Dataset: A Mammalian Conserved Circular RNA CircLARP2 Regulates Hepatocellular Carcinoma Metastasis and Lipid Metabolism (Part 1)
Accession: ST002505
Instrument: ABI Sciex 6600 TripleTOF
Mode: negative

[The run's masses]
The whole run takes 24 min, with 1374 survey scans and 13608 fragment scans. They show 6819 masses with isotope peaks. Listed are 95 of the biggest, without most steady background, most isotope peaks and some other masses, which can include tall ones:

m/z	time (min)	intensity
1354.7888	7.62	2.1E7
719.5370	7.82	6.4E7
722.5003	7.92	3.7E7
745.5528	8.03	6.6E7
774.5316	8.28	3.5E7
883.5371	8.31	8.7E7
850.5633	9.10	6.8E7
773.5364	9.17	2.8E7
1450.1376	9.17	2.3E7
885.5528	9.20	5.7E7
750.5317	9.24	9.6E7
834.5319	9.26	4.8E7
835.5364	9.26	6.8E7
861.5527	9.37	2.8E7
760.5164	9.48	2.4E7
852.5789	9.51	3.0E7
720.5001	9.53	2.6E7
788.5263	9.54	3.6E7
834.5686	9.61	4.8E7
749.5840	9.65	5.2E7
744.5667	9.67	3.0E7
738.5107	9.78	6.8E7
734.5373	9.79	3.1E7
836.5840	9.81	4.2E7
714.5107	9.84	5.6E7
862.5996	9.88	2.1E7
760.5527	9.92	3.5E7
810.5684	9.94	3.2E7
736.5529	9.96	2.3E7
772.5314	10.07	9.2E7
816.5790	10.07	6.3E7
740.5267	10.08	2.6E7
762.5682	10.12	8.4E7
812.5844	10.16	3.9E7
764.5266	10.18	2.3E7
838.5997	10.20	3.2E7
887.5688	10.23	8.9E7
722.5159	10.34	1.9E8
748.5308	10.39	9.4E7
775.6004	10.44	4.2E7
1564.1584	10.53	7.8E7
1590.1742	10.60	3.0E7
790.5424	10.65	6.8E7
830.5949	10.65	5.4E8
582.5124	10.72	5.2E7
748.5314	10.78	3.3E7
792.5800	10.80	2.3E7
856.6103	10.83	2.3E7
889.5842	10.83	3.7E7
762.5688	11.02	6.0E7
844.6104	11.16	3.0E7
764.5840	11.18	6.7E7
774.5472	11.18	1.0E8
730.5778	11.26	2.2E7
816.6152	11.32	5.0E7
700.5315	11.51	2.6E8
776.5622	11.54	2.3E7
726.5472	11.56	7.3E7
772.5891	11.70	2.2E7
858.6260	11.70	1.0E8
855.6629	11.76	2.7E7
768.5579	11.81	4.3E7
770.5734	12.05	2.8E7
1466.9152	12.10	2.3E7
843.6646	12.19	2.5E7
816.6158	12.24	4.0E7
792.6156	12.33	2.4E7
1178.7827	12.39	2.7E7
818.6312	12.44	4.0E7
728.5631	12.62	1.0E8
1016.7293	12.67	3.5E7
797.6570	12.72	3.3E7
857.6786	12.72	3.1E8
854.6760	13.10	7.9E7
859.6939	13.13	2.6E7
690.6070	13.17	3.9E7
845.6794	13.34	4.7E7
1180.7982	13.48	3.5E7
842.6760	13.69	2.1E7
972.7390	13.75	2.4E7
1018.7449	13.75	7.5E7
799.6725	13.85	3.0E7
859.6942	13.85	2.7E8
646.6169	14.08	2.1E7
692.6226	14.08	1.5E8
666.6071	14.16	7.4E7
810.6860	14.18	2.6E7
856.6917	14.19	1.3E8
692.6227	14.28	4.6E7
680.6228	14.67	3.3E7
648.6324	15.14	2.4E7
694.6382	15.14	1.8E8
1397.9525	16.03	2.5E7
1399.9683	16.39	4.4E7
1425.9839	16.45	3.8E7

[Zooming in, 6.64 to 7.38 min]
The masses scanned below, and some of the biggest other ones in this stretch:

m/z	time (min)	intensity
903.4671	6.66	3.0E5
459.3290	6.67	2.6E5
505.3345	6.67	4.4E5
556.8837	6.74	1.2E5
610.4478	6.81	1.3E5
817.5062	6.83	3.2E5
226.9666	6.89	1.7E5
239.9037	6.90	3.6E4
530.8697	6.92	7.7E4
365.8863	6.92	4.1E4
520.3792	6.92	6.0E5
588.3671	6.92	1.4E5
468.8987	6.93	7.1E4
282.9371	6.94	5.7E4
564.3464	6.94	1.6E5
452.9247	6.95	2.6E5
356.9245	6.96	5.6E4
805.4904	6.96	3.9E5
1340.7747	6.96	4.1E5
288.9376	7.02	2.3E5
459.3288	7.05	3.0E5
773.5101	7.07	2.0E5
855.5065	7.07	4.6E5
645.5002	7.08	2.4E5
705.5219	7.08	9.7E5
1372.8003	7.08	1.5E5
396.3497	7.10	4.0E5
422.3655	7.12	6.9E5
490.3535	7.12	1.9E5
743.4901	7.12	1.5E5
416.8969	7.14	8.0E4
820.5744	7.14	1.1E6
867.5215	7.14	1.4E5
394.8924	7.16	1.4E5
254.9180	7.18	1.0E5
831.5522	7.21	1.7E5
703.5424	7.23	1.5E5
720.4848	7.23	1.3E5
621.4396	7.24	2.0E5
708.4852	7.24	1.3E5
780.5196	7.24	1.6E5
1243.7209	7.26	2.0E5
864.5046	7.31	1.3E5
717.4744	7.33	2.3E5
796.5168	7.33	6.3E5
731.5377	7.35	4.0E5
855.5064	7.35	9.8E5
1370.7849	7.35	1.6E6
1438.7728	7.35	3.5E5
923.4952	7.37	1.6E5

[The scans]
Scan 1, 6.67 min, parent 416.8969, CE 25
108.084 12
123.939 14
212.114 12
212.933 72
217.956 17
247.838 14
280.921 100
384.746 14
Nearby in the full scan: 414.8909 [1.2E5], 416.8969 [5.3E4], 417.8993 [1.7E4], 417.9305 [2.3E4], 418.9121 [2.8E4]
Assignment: Reads as inorganic or metal-containing ion. This scan alone may not settle the call.

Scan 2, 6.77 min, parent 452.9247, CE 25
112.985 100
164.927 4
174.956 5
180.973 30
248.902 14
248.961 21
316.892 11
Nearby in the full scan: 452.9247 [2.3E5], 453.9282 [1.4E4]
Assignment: Reads as inorganic or metal-containing ion.

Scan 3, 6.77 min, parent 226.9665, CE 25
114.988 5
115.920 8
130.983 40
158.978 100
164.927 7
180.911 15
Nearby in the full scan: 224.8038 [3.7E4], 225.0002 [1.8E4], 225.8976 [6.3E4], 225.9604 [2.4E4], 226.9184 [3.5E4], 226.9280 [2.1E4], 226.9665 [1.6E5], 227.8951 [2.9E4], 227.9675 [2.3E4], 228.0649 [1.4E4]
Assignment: Reads as inorganic or metal-containing ion.

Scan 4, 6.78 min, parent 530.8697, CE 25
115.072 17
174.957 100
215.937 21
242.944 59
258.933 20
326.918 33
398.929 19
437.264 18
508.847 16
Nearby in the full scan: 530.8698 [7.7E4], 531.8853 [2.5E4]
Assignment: Reads as inorganic or metal-containing ion.

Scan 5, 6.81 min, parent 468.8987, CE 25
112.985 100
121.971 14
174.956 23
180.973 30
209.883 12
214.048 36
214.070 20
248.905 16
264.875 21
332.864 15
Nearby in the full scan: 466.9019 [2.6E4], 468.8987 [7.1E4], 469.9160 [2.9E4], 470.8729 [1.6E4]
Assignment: Reads as inorganic or metal-containing ion.

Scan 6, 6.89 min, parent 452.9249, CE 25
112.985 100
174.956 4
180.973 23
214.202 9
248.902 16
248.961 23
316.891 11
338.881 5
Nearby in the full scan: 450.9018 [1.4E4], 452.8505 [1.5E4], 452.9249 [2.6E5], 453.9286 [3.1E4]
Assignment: Reads as inorganic or metal-containing ion.

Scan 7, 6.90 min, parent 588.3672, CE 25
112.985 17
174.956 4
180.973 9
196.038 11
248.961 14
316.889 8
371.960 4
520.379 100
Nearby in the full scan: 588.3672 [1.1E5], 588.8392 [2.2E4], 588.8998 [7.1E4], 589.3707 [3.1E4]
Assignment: A weak lead: LPE O-22:1, C27H56NO6P, [M-H+HCOONa]-. This ion alone may not settle the call.
Peak assignments: 520.379 = C27H55NO6P- loss of CHNaO2

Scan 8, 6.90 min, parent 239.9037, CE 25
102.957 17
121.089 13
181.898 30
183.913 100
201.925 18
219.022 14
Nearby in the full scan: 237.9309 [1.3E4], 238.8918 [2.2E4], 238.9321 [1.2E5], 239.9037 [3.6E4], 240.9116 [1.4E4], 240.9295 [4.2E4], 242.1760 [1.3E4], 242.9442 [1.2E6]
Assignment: Reads as inorganic or metal-containing ion.

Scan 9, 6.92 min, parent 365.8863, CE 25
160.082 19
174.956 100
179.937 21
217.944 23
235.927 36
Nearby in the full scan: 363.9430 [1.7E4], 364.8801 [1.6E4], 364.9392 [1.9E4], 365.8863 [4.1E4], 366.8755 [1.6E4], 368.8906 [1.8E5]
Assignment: Reads as inorganic or metal-containing ion.

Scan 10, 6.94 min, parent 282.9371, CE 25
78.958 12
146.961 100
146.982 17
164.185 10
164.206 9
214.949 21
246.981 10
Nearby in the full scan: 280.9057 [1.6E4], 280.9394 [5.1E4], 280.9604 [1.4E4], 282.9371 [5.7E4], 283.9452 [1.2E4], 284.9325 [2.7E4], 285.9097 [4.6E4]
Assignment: Reads as inorganic or metal-containing ion.

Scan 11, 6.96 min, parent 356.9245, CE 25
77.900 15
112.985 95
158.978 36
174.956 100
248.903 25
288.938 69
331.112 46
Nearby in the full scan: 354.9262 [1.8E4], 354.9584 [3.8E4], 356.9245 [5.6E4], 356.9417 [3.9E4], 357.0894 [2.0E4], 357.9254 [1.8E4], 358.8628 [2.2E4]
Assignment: Reads as inorganic or metal-containing ion. The spectrum may be mixed.

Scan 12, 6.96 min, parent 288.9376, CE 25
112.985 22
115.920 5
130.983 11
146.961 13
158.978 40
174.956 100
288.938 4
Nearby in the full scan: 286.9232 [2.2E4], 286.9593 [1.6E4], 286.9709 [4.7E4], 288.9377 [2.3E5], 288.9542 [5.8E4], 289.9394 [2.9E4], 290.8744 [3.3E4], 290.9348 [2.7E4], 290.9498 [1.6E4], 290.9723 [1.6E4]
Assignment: Reads as inorganic or metal-containing ion.

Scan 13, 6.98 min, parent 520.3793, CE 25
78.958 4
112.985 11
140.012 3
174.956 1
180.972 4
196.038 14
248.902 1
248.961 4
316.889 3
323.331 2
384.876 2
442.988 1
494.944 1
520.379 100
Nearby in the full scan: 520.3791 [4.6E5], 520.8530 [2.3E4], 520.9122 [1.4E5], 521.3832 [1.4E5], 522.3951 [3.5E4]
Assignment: Comes out with scan 7, and the two masses fit one molecule, C27H56NO6P, as [M-H+HCOONa]- there and [M-H]- here. A weak lead: LPE O-22:1, C27H56NO6P, [M-H]-.

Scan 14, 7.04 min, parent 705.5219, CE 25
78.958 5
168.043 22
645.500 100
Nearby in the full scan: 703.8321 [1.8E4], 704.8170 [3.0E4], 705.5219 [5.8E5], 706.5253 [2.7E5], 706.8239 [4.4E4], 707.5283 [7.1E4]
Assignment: [M+HCOO]- of SM 31:1;O2, C36H73N2O6P.
Peak assignments: 168.043 = C4H11NO4P-; 645.500 = C35H70N2O6P- loss of C2H4O2

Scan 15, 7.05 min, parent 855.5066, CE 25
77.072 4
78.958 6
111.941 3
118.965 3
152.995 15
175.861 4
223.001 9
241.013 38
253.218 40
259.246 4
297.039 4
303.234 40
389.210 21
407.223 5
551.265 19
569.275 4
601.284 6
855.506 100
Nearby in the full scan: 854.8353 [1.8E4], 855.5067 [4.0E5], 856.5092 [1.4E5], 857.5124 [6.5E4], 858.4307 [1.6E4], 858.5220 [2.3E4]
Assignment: PI 16:1_20:4, C45H77O13P, [M-H]-; phosphatidylinositol by its class-specific fragments.
Peak assignments: 152.995 = C3H6O5P-; 241.013 = C6H10O8P-; 253.218 = C16H29O2-; 297.039 = C9H14O9P-; 303.234 = C20H31O2-; 389.210 = C19H34O6P-; 407.223 = C26H31O4-; 551.265 = C25H44O11P-; 569.275 = C25H46O12P-; 855.506 = C45H76O13P- precursor

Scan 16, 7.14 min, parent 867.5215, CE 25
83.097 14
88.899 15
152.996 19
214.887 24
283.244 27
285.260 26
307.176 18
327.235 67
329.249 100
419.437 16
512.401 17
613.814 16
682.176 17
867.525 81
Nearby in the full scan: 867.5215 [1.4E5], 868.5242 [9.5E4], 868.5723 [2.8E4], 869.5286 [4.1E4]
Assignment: Lipid: PG 22:5_22:6 (C50H77O10P, [M-H]-). Double-bond positions are not determined.
Peak assignments: 152.996 = C3H6O5P-; 283.244 = C21H31-; 285.260 = C21H33-; 307.176 = C14H27O7-; 327.235 = C22H31O2-; 329.249 = C22H33O2-; 867.525 = C50H76O10P- precursor

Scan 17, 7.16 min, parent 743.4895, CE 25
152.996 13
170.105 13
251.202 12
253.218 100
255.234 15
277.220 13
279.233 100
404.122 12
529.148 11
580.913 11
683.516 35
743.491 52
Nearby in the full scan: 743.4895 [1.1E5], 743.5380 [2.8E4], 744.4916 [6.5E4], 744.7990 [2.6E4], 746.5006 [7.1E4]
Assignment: PG 16:1_18:2, C40H73O10P, [M-H]-; phosphatidylglycerol (or its isomer BMP) by its class-specific fragments. Chain lengths come from the fragments; sn-positions and double-bond positions are open.
Peak assignments: 152.996 = C3H6O5P-; 251.202 = C16H27O2-; 253.218 = C16H29O2-; 255.234 = C16H31O2-; 279.233 = C18H31O2-; 743.491 = C40H72O10P- precursor

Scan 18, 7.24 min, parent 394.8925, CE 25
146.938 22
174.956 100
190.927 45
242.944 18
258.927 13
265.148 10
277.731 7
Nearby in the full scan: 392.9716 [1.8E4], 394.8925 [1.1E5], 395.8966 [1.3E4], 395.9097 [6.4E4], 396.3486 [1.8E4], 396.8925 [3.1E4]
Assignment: Reads as inorganic or metal-containing ion.

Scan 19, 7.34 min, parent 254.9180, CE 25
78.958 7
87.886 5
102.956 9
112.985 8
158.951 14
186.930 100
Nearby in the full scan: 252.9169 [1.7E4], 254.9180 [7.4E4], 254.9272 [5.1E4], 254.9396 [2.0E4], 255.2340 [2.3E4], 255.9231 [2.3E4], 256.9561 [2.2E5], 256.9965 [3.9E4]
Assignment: Reads as inorganic or metal-containing ion. The spectrum may be mixed.

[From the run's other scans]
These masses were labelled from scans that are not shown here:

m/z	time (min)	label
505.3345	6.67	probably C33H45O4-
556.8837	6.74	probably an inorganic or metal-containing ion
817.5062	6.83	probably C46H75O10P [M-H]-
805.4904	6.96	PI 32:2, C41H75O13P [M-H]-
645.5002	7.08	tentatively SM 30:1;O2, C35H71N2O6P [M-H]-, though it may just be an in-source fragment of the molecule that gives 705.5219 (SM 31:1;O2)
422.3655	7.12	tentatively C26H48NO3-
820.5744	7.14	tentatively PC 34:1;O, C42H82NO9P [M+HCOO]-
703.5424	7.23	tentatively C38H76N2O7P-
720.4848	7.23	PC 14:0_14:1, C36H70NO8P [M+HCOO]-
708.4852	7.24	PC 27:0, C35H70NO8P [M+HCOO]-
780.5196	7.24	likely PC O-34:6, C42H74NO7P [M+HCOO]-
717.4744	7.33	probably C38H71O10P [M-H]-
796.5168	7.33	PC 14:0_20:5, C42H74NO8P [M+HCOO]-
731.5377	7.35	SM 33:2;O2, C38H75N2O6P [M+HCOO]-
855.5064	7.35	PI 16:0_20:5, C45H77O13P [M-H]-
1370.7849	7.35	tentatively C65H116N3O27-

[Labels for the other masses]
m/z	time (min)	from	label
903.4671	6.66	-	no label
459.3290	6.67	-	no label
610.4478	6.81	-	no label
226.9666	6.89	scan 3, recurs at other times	probably an inorganic or metal-containing ion (perhaps background, or a peak's tail)
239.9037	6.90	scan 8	probably an inorganic or metal-containing ion
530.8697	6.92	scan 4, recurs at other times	probably an inorganic or metal-containing ion (perhaps background, or a peak's tail)
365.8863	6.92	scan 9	probably an inorganic or metal-containing ion
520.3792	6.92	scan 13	tentatively LPE O-22:1, C27H56NO6P [M-H]-
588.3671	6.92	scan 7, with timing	probably [M-H+HCOONa]- of the molecule that gives 520.3792 (tentatively LPE O-22:1)
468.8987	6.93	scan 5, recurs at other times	probably an inorganic or metal-containing ion (perhaps background, or a peak's tail)
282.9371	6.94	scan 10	probably an inorganic or metal-containing ion
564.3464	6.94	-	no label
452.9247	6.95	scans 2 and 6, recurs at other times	probably an inorganic or metal-containing ion (perhaps background, or a peak's tail)
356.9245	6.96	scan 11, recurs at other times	probably an inorganic or metal-containing ion (perhaps background, or a peak's tail)
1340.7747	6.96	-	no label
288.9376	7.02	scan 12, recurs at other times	probably an inorganic or metal-containing ion (perhaps background, or a peak's tail)
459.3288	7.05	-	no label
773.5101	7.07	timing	probably [M+HCOO+HCOONa]- of the molecule that gives 705.5219 (SM 31:1;O2)
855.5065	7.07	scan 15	PI 16:1_20:4, C45H77O13P [M-H]-
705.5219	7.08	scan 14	SM 31:1;O2, C36H73N2O6P [M+HCOO]-
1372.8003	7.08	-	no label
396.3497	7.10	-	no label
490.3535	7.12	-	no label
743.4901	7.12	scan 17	PG 16:1_18:2 or its isomer BMP, C40H73O10P [M-H]-
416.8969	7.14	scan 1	probably an inorganic or metal-containing ion
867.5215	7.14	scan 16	PG 22:5_22:6 or its isomer BMP, C50H77O10P [M-H]-
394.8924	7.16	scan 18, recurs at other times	probably an inorganic or metal-containing ion (perhaps background, or a peak's tail)
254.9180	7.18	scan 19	probably an inorganic or metal-containing ion
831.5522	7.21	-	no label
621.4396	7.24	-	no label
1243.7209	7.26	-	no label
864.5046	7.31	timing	probably [M+HCOO+HCOONa]- of the molecule that gives 796.5168 (PC 14:0_20:5)
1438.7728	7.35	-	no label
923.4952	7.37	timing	probably [M-H+HCOONa]- of the molecule that gives 855.5064 (PI 16:0_20:5)

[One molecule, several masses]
- At 6.92 min, 2 masses probably come from one molecule, tentatively LPE O-22:1 (C27H56NO6P): 520.3792 [M-H]- and 588.3671 [M-H+HCOONa]-.
- At 7.08 min, 2 masses probably come from one molecule, SM 31:1;O2 (C36H73N2O6P): 705.5219 [M+HCOO]- and 773.5101 [M+HCOO+HCOONa]-.
- At 7.33 min, 2 masses probably come from one molecule, PC 14:0_20:5 (C42H74NO8P): 796.5168 [M+HCOO]- and 864.5046 [M+HCOO+HCOONa]-.
- At 7.35 min, 2 masses probably come from one molecule, PI 16:0_20:5 (C45H77O13P): 855.5064 [M-H]- and 923.4952 [M-H+HCOONa]-.